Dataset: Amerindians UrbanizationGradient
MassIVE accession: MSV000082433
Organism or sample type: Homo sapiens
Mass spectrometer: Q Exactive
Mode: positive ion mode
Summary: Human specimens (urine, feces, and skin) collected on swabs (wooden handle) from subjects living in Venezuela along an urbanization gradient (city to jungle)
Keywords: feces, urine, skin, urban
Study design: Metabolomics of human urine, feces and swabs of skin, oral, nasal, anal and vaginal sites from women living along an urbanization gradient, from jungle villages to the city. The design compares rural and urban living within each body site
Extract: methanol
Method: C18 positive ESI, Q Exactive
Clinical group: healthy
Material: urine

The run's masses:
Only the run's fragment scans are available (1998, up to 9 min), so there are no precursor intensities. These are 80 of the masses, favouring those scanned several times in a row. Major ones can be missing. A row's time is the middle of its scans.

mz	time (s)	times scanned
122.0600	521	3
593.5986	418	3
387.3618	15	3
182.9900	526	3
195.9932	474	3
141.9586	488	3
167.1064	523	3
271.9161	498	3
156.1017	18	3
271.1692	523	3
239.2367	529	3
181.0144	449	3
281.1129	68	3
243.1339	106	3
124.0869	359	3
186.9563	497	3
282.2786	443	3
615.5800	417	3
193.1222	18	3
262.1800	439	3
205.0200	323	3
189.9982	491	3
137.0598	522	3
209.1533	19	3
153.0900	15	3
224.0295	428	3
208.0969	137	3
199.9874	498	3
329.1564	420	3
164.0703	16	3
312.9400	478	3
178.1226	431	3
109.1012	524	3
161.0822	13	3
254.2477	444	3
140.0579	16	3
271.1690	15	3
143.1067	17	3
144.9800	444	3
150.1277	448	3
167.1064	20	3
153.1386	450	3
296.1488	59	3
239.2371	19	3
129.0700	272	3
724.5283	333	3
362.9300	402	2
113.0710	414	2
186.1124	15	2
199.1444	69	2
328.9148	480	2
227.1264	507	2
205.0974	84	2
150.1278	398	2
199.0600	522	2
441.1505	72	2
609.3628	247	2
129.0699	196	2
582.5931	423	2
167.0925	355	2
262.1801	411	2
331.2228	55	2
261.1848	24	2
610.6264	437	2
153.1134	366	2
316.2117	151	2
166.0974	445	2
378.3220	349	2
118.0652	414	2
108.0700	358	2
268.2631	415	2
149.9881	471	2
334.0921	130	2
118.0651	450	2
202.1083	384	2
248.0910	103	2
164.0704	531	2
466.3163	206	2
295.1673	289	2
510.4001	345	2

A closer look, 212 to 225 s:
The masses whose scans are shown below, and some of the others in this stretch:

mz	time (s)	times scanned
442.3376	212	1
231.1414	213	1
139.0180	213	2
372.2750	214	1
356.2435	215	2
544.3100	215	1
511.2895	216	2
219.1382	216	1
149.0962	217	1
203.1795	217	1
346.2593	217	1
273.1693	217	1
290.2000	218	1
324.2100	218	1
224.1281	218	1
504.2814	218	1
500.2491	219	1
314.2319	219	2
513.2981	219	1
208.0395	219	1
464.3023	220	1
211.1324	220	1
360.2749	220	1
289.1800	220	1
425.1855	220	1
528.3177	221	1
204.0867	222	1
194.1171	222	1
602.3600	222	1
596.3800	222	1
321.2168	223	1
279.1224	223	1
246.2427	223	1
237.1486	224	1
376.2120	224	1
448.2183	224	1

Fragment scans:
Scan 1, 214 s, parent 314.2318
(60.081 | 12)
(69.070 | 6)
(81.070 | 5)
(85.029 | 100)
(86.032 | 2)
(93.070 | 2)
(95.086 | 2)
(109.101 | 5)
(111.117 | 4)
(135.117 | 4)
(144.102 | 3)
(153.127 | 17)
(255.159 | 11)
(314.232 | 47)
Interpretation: [M+H]+ of CAR 10:1, C17H31NO4 (rule-based lipid annotation). The chain is known only by its carbons and double bonds.
Annotated peaks:
m/z 60.081 C3H10N+
m/z 69.070 C5H9+
m/z 81.070 C6H9+
m/z 85.029 C4H5O2+
m/z 109.101 C8H13+
m/z 135.117 C10H15+
m/z 153.127 C10H17O+
m/z 255.159 C14H23O4+ loss of C3H9N
m/z 314.232 C17H32NO4+ precursor

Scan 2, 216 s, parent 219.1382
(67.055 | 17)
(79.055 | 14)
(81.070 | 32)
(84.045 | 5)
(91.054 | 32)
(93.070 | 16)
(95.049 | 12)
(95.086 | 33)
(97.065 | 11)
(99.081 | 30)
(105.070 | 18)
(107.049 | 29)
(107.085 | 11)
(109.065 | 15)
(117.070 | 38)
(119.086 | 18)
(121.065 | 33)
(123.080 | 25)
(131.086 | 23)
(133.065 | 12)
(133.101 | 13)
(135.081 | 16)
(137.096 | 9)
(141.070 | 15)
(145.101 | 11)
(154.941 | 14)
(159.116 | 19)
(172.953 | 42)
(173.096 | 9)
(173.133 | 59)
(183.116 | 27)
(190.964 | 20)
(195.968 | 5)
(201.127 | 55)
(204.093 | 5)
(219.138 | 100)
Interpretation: The ion is C14H19O2+. Estimated probability 1.00.
Annotated peaks:
m/z 67.055 C5H7+
m/z 79.055 C6H7+
m/z 81.070 C6H9+
m/z 91.054 C7H7+
m/z 93.070 C7H9+
m/z 95.049 C6H7O+
m/z 95.086 C7H11+
m/z 97.065 C6H9O+
m/z 99.081 C6H11O+
m/z 105.070 C8H9+
m/z 107.049 C7H7O+
m/z 107.085 C8H11+
m/z 109.065 C7H9O+
m/z 117.070 C9H9+
m/z 119.086 C9H11+
m/z 121.065 C8H9O+ loss of C6H10O
m/z 123.080 C8H11O+ loss of C6H8O
m/z 131.086 C10H11+ loss of C4H8O2
m/z 133.065 C9H9O+ loss of C5H10O
m/z 133.101 C10H13+ loss of C4H6O2
m/z 135.081 C9H11O+ loss of C5H8O
m/z 137.096 C9H13O+ loss of C5H6O
m/z 141.070 C11H9+
m/z 145.101 C11H13+ loss of C3H6O2
m/z 159.116 C12H15+ loss of C2H4O2
m/z 173.096 C12H13O+ loss of C2H6O
m/z 173.133 C13H17+ loss of CH2O2
m/z 183.116 C14H15+ loss of 2 H2O
m/z 201.127 C14H17O+ loss of H2O
m/z 219.138 C14H19O2+ precursor

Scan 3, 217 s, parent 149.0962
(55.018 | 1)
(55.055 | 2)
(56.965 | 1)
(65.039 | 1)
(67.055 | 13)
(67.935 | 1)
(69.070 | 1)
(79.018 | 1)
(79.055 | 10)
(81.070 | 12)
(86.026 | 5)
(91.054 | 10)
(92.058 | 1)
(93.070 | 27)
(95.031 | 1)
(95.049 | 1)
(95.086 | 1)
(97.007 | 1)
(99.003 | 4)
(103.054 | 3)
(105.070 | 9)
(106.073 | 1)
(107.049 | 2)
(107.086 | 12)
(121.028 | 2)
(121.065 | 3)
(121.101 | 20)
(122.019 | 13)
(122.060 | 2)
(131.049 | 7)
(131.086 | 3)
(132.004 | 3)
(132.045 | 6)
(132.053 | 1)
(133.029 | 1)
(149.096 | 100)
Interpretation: The ion is C10H13O+. May be an in-source fragment. Estimated probability 1.00.
Annotated peaks:
m/z 55.018 C3H3O+ loss of C7H10
m/z 55.055 C4H7+ loss of C6H6O
m/z 67.055 C5H7+ loss of C5H6O
m/z 79.055 C6H7+ loss of C4H6O
m/z 81.070 C6H9+ loss of C4H4O
m/z 91.054 C7H7+ loss of C3H6O
m/z 93.070 C7H9+ loss of C3H4O
m/z 95.049 C6H7O+ loss of C4H6
m/z 103.054 C8H7+ loss of C2H6O
m/z 105.070 C8H9+ loss of C2H4O
m/z 107.049 C7H7O+ loss of C3H6
m/z 107.086 C8H11+ loss of C2H2O
m/z 121.065 C8H9O+ loss of C2H4
m/z 121.101 C9H13+ loss of CO
m/z 131.086 C10H11+ loss of H2O
m/z 149.096 C10H13O+ precursor

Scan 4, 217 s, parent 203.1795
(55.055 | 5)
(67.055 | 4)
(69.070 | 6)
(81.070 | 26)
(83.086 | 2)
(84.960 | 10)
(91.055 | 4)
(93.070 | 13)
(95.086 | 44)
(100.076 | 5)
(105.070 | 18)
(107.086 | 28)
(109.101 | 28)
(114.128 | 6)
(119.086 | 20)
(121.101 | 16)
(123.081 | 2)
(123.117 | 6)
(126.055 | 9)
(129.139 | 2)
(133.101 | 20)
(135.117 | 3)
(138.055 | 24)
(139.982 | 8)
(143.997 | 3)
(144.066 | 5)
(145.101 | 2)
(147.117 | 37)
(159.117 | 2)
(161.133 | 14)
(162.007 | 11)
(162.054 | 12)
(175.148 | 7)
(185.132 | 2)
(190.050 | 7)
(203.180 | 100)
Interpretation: The ion is C15H23+. Estimated probability 1.00.
Annotated peaks:
m/z 55.055 C4H7+
m/z 67.055 C5H7+
m/z 69.070 C5H9+
m/z 81.070 C6H9+
m/z 83.086 C6H11+
m/z 91.055 C7H7+
m/z 93.070 C7H9+
m/z 95.086 C7H11+
m/z 105.070 C8H9+ loss of C7H14
m/z 107.086 C8H11+ loss of C7H12
m/z 109.101 C8H13+ loss of C7H10
m/z 119.086 C9H11+ loss of C6H12
m/z 121.101 C9H13+ loss of C6H10
m/z 123.117 C9H15+ loss of C6H8
m/z 133.101 C10H13+ loss of C5H10
m/z 135.117 C10H15+ loss of C5H8
m/z 145.101 C11H13+ loss of C4H10
m/z 147.117 C11H15+ loss of C4H8
m/z 159.117 C12H15+ loss of C3H8
m/z 161.133 C12H17+ loss of C3H6
m/z 175.148 C13H19+ loss of C2H4
m/z 203.180 C15H23+ precursor

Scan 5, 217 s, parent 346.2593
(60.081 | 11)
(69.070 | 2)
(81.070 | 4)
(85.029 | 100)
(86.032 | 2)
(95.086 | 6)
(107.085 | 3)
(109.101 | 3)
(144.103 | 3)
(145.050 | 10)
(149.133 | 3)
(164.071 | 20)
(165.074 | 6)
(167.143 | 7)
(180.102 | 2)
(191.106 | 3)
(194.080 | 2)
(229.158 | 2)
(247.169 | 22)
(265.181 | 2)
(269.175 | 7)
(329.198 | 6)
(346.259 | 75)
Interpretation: acylcarnitine; CAR 11:0;O; C18H35NO5; [M+H]+.
Annotated peaks:
m/z 60.081 C3H10N+
m/z 85.029 C4H5O2+
m/z 95.086 C7H11+
m/z 145.050 C6H9O4+
m/z 164.071 C9H10NO2+
m/z 167.143 C11H19O+
m/z 247.169 C16H23O2+
m/z 269.175 C15H25O4+
m/z 346.259 C18H36NO5+ precursor

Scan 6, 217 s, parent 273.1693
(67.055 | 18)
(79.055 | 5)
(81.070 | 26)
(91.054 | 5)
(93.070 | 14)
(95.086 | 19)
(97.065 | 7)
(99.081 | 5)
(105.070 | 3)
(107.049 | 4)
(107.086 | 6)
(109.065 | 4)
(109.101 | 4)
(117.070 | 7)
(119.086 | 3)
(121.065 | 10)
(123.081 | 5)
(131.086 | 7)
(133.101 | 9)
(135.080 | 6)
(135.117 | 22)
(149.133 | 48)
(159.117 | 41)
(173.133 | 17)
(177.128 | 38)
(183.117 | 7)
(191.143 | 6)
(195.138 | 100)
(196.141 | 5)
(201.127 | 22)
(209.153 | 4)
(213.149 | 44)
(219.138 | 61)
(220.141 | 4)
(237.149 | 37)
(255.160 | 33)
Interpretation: Ion C14H25O5+, likely [M+H]+ of C14H24O5; structure open. Estimated probability 0.88.
Chance of each structure for C14H24O5 [M+H]+:
8-[5-(carboxymethyl)oxolan-2-yl]octanoic acid, O=C(O)CCCCCCCC1CCC(CC(=O)O)O1 34%
not listed 66%
Annotated peaks:
m/z 67.055 C5H7+
m/z 79.055 C6H7+
m/z 81.070 C6H9+
m/z 91.054 C7H7+
m/z 93.070 C7H9+
m/z 95.086 C7H11+
m/z 97.065 C6H9O+
m/z 99.081 C6H11O+
m/z 107.049 C7H7O+
m/z 107.086 C8H11+
m/z 117.070 C9H9+
m/z 121.065 C8H9O+
m/z 123.081 C8H11O+
m/z 131.086 C10H11+
m/z 133.101 C10H13+
m/z 135.080 C9H11O+
m/z 135.117 C10H15+
m/z 149.133 C11H17+
m/z 159.117 C12H15+
m/z 173.133 C13H17+
m/z 177.128 C12H17O+
m/z 183.117 C14H15+
m/z 191.143 C13H19O+
m/z 195.138 C12H19O2+ loss of C2H6O3
m/z 201.127 C14H17O+
m/z 213.149 C12H21O3+ loss of C2H4O2
m/z 219.138 C14H19O2+ loss of 3 H2O
m/z 237.149 C14H21O3+ loss of 2 H2O
m/z 255.160 C14H23O4+ loss of H2O

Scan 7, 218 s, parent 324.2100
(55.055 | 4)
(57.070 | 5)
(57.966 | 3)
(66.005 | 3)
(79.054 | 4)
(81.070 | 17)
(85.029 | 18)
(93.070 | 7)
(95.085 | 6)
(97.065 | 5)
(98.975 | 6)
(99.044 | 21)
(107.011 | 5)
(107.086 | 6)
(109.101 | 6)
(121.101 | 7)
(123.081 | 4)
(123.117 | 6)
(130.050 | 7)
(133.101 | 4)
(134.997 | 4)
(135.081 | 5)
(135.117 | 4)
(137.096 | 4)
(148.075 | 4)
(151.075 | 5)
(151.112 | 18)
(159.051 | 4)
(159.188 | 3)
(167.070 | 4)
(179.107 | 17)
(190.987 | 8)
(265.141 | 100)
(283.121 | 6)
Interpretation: Fragments with one fitting formula: 151.112 C10H15O+, 135.081 C9H11O+, 123.117 C9H15+, 121.101 C9H13+, 109.101 C8H13+, 107.086 C8H11+, 99.044 C5H7O2+, 95.085 C7H11+, 93.070 C7H9+, 85.029 C4H5O2+, 81.070 C6H9+.

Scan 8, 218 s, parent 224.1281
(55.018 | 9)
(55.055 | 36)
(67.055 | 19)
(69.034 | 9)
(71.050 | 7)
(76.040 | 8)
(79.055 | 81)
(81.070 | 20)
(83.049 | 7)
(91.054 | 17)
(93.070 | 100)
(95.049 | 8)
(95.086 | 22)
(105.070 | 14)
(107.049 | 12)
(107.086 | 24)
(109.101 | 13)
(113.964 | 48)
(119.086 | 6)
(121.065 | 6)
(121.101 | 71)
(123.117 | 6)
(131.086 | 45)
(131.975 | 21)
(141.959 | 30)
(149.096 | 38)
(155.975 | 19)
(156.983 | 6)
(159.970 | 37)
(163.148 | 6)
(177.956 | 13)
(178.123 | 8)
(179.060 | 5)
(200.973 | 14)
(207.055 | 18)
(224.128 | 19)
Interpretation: The ion is C12H18NO3+. Estimated probability 1.00. Likely class: Carboxylic acids and derivatives.
Annotated peaks:
m/z 55.018 C3H3O+
m/z 55.055 C4H7+
m/z 67.055 C5H7+
m/z 69.034 C4H5O+
m/z 71.050 C4H7O+
m/z 76.040 C2H6NO2+
m/z 79.055 C6H7+
m/z 81.070 C6H9+
m/z 83.049 C5H7O+
m/z 91.054 C7H7+
m/z 93.070 C7H9+
m/z 95.049 C6H7O+
m/z 95.086 C7H11+
m/z 105.070 C8H9+
m/z 107.049 C7H7O+
m/z 107.086 C8H11+
m/z 109.101 C8H13+
m/z 119.086 C9H11+
m/z 121.065 C8H9O+
m/z 121.101 C9H13+
m/z 123.117 C9H15+
m/z 131.086 C10H11+ loss of C2H7NO3
m/z 149.096 C10H13O+ loss of C2H5NO2
m/z 178.123 C11H16NO+ loss of CH2O2
m/z 224.128 C12H18NO3+ precursor

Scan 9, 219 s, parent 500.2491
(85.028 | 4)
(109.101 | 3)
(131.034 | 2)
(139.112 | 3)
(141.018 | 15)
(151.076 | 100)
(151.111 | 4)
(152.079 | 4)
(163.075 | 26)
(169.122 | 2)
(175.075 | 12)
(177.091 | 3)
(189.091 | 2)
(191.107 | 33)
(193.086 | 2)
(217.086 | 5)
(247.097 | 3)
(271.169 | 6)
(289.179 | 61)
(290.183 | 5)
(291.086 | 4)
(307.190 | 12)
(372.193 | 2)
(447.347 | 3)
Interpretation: Ion C24H38NO10+, likely [M+NH4]+ of C24H34O10; structure open. Estimated probability 0.99.
Annotated peaks:
m/z 141.018 C6H5O4+
m/z 151.076 C9H11O2+
m/z 163.075 C10H11O2+
m/z 175.075 C11H11O2+
m/z 191.107 C12H15O2+
m/z 217.086 C13H13O3+
m/z 271.169 C18H23O2+
m/z 289.179 C18H25O3+
m/z 307.190 C18H27O4+

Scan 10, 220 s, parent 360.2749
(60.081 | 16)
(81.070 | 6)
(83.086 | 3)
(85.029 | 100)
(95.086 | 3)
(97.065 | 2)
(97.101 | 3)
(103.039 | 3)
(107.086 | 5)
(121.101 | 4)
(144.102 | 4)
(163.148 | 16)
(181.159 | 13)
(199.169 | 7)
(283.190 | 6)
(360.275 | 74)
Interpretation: CAR 12:0;O, C19H37NO5, [M+H]+; acylcarnitine by its class-specific fragments.
Annotated peaks:
m/z 60.081 C3H10N+
m/z 81.070 C6H9+
m/z 85.029 C4H5O2+
m/z 107.086 C8H11+
m/z 121.101 C9H13+
m/z 163.148 C12H19+
m/z 181.159 C12H21O+
m/z 199.169 C12H23O2+
m/z 283.190 C16H27O4+
m/z 360.275 C19H38NO5+ precursor

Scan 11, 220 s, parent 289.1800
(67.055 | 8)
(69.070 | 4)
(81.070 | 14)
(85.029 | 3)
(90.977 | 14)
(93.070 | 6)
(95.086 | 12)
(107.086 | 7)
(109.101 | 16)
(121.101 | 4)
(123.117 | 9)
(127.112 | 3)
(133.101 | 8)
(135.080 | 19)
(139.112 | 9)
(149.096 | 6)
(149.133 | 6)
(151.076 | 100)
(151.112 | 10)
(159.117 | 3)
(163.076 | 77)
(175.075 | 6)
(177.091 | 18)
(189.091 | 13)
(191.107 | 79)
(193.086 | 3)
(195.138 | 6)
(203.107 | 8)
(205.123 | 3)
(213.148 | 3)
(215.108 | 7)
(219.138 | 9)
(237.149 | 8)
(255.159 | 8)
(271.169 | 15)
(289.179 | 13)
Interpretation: The ion is C18H25O3+. Estimated probability 0.99.
Annotated peaks:
m/z 67.055 C5H7+
m/z 81.070 C6H9+
m/z 93.070 C7H9+
m/z 95.086 C7H11+
m/z 107.086 C8H11+
m/z 109.101 C8H13+
m/z 123.117 C9H15+
m/z 133.101 C10H13+
m/z 135.080 C9H11O+
m/z 139.112 C9H15O+
m/z 149.096 C10H13O+
m/z 149.133 C11H17+
m/z 151.076 C9H11O2+
m/z 151.112 C10H15O+
m/z 163.076 C10H11O2+
m/z 175.075 C11H11O2+
m/z 177.091 C11H13O2+
m/z 189.091 C12H13O2+
m/z 191.107 C12H15O2+ loss of C6H10O
m/z 195.138 C12H19O2+ loss of C6H6O
m/z 203.107 C13H15O2+ loss of C5H10O
m/z 215.108 C14H15O2+ loss of C4H10O
m/z 219.138 C14H19O2+ loss of C4H6O
m/z 237.149 C14H21O3+ loss of C4H4
m/z 271.169 C18H23O2+ loss of H2O
m/z 289.179 C18H25O3+ precursor

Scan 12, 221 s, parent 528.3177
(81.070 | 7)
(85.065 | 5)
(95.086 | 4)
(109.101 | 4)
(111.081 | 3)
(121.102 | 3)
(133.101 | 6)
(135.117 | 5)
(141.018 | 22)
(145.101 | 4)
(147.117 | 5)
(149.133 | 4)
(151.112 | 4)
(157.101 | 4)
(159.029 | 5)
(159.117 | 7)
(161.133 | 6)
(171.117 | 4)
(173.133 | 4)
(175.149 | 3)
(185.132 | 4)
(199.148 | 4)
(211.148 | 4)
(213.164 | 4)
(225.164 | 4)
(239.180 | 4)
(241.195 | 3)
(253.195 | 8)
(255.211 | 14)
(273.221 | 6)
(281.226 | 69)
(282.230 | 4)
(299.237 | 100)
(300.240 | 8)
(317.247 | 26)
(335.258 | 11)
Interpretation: Ion C27H46NO9+, likely [M+NH4]+ of C27H42O9; structure open. Estimated probability 0.99. Likely class: Steroids and steroid derivatives.
Annotated peaks:
m/z 81.070 C6H9+
m/z 85.065 C5H9O+
m/z 95.086 C7H11+
m/z 133.101 C10H13+
m/z 135.117 C10H15+
m/z 141.018 C6H5O4+
m/z 145.101 C11H13+
m/z 147.117 C11H15+
m/z 151.112 C10H15O+
m/z 157.101 C12H13+
m/z 159.029 C6H7O5+
m/z 159.117 C12H15+
m/z 161.133 C12H17+
m/z 171.117 C13H15+
m/z 185.132 C14H17+
m/z 199.148 C15H19+
m/z 225.164 C17H21+
m/z 253.195 C19H25+
m/z 255.211 C19H27+
m/z 273.221 C19H29O+
m/z 281.226 C21H29+
m/z 299.237 C21H31O+
m/z 317.247 C21H33O2+
m/z 335.258 C21H35O3+

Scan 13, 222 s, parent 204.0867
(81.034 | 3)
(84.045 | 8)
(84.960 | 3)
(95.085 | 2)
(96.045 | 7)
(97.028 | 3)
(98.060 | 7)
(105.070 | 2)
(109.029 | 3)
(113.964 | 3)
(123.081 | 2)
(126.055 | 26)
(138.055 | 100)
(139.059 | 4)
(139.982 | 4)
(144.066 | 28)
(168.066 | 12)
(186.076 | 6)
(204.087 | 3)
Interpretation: The ion is C8H14NO5+. Estimated probability 1.00.
Annotated peaks:
m/z 84.045 C4H6NO+
m/z 96.045 C5H6NO+
m/z 98.060 C5H8NO+
m/z 126.055 C6H8NO2+ loss of C2H6O3
m/z 138.055 C7H8NO2+
m/z 144.066 C6H10NO3+ loss of C2H4O2
m/z 168.066 C8H10NO3+ loss of 2 H2O
m/z 186.076 C8H12NO4+ loss of H2O
m/z 204.087 C8H14NO5+ precursor

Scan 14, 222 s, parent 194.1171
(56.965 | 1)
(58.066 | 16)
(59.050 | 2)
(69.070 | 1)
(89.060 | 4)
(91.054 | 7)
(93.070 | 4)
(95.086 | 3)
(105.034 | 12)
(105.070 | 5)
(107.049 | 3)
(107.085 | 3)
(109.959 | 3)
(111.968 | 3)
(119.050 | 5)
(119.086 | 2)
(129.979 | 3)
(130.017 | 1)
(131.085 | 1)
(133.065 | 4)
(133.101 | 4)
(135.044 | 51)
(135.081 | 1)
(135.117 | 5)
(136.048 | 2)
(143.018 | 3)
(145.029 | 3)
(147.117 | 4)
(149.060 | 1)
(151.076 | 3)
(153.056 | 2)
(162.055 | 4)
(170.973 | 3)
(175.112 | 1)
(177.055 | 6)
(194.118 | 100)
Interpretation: The ion is C11H16NO2+. Estimated probability 0.98.
Annotated peaks:
m/z 58.066 C3H8N+
m/z 91.054 C7H7+
m/z 93.070 C7H9+
m/z 95.086 C7H11+ loss of C4H5NO2
m/z 105.034 C7H5O+ loss of C4H11NO
m/z 105.070 C8H9+ loss of C3H7NO2
m/z 107.049 C7H7O+ loss of C4H9NO
m/z 107.085 C8H11+ loss of C3H5NO2
m/z 119.050 C8H7O+ loss of C3H9NO
m/z 133.065 C9H9O+ loss of C2H7NO
m/z 133.101 C10H13+ loss of CH3NO2
m/z 135.044 C8H7O2+ loss of C3H9N
m/z 135.117 C10H15+ loss of CHNO2
m/z 151.076 C9H11O2+ loss of C2H5N
m/z 194.118 C11H16NO2+ precursor

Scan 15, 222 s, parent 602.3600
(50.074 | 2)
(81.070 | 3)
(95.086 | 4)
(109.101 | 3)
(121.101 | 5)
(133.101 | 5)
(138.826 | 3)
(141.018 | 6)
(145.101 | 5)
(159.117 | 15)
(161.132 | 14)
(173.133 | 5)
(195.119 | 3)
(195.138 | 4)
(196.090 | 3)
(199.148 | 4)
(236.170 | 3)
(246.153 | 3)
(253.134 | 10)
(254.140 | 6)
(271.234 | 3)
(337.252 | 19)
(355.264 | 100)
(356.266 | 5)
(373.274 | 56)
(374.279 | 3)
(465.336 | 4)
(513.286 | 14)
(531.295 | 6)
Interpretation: Fragments with one fitting formula: 161.132 C12H17+, 159.117 C12H15+.

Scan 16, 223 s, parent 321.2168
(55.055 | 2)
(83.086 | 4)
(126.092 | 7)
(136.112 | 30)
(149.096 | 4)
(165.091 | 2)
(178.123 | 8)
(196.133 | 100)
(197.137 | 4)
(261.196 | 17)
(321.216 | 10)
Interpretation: Tentative composition C18H29N2O3+. Estimated probability 0.81.
Annotated peaks:
m/z 126.092 C7H12NO+
m/z 136.112 C9H14N+
m/z 178.123 C11H16NO+
m/z 196.133 C11H18NO2+
m/z 261.196 C16H25N2O+ loss of C2H4O2
m/z 321.216 C18H29N2O3+ precursor

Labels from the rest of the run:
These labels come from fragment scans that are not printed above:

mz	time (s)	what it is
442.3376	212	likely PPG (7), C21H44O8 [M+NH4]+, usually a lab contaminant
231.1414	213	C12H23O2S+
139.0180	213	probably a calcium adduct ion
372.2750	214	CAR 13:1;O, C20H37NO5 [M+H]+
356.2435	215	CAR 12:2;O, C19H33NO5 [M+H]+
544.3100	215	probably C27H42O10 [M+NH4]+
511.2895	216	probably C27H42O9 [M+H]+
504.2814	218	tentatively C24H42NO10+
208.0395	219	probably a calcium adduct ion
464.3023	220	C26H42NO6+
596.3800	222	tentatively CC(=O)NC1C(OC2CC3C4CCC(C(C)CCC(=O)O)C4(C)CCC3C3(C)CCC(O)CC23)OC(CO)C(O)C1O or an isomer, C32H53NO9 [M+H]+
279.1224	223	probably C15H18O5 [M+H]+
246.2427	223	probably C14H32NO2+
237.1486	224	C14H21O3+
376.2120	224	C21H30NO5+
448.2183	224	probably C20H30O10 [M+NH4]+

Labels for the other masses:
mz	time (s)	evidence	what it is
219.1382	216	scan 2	C14H19O2+
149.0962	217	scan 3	C10H13O+
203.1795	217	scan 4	C15H23+
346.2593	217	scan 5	CAR 11:0;O, C18H35NO5 [M+H]+
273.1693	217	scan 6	probably C14H24O5 [M+H]+
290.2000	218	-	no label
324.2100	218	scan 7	no label
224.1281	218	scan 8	C12H18NO3+
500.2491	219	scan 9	probably C24H34O10 [M+NH4]+
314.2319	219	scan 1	CAR 10:1, C17H31NO4 [M+H]+
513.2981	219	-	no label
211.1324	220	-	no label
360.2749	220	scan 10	CAR 12:0;O, C19H37NO5 [M+H]+
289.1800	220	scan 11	C18H25O3+
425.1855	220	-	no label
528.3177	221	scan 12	probably C27H42O9 [M+NH4]+
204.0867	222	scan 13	C8H14NO5+
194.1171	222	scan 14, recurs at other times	C11H16NO2+ (perhaps background, or a peak's tail)
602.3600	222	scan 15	no label
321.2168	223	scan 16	tentatively C18H29N2O3+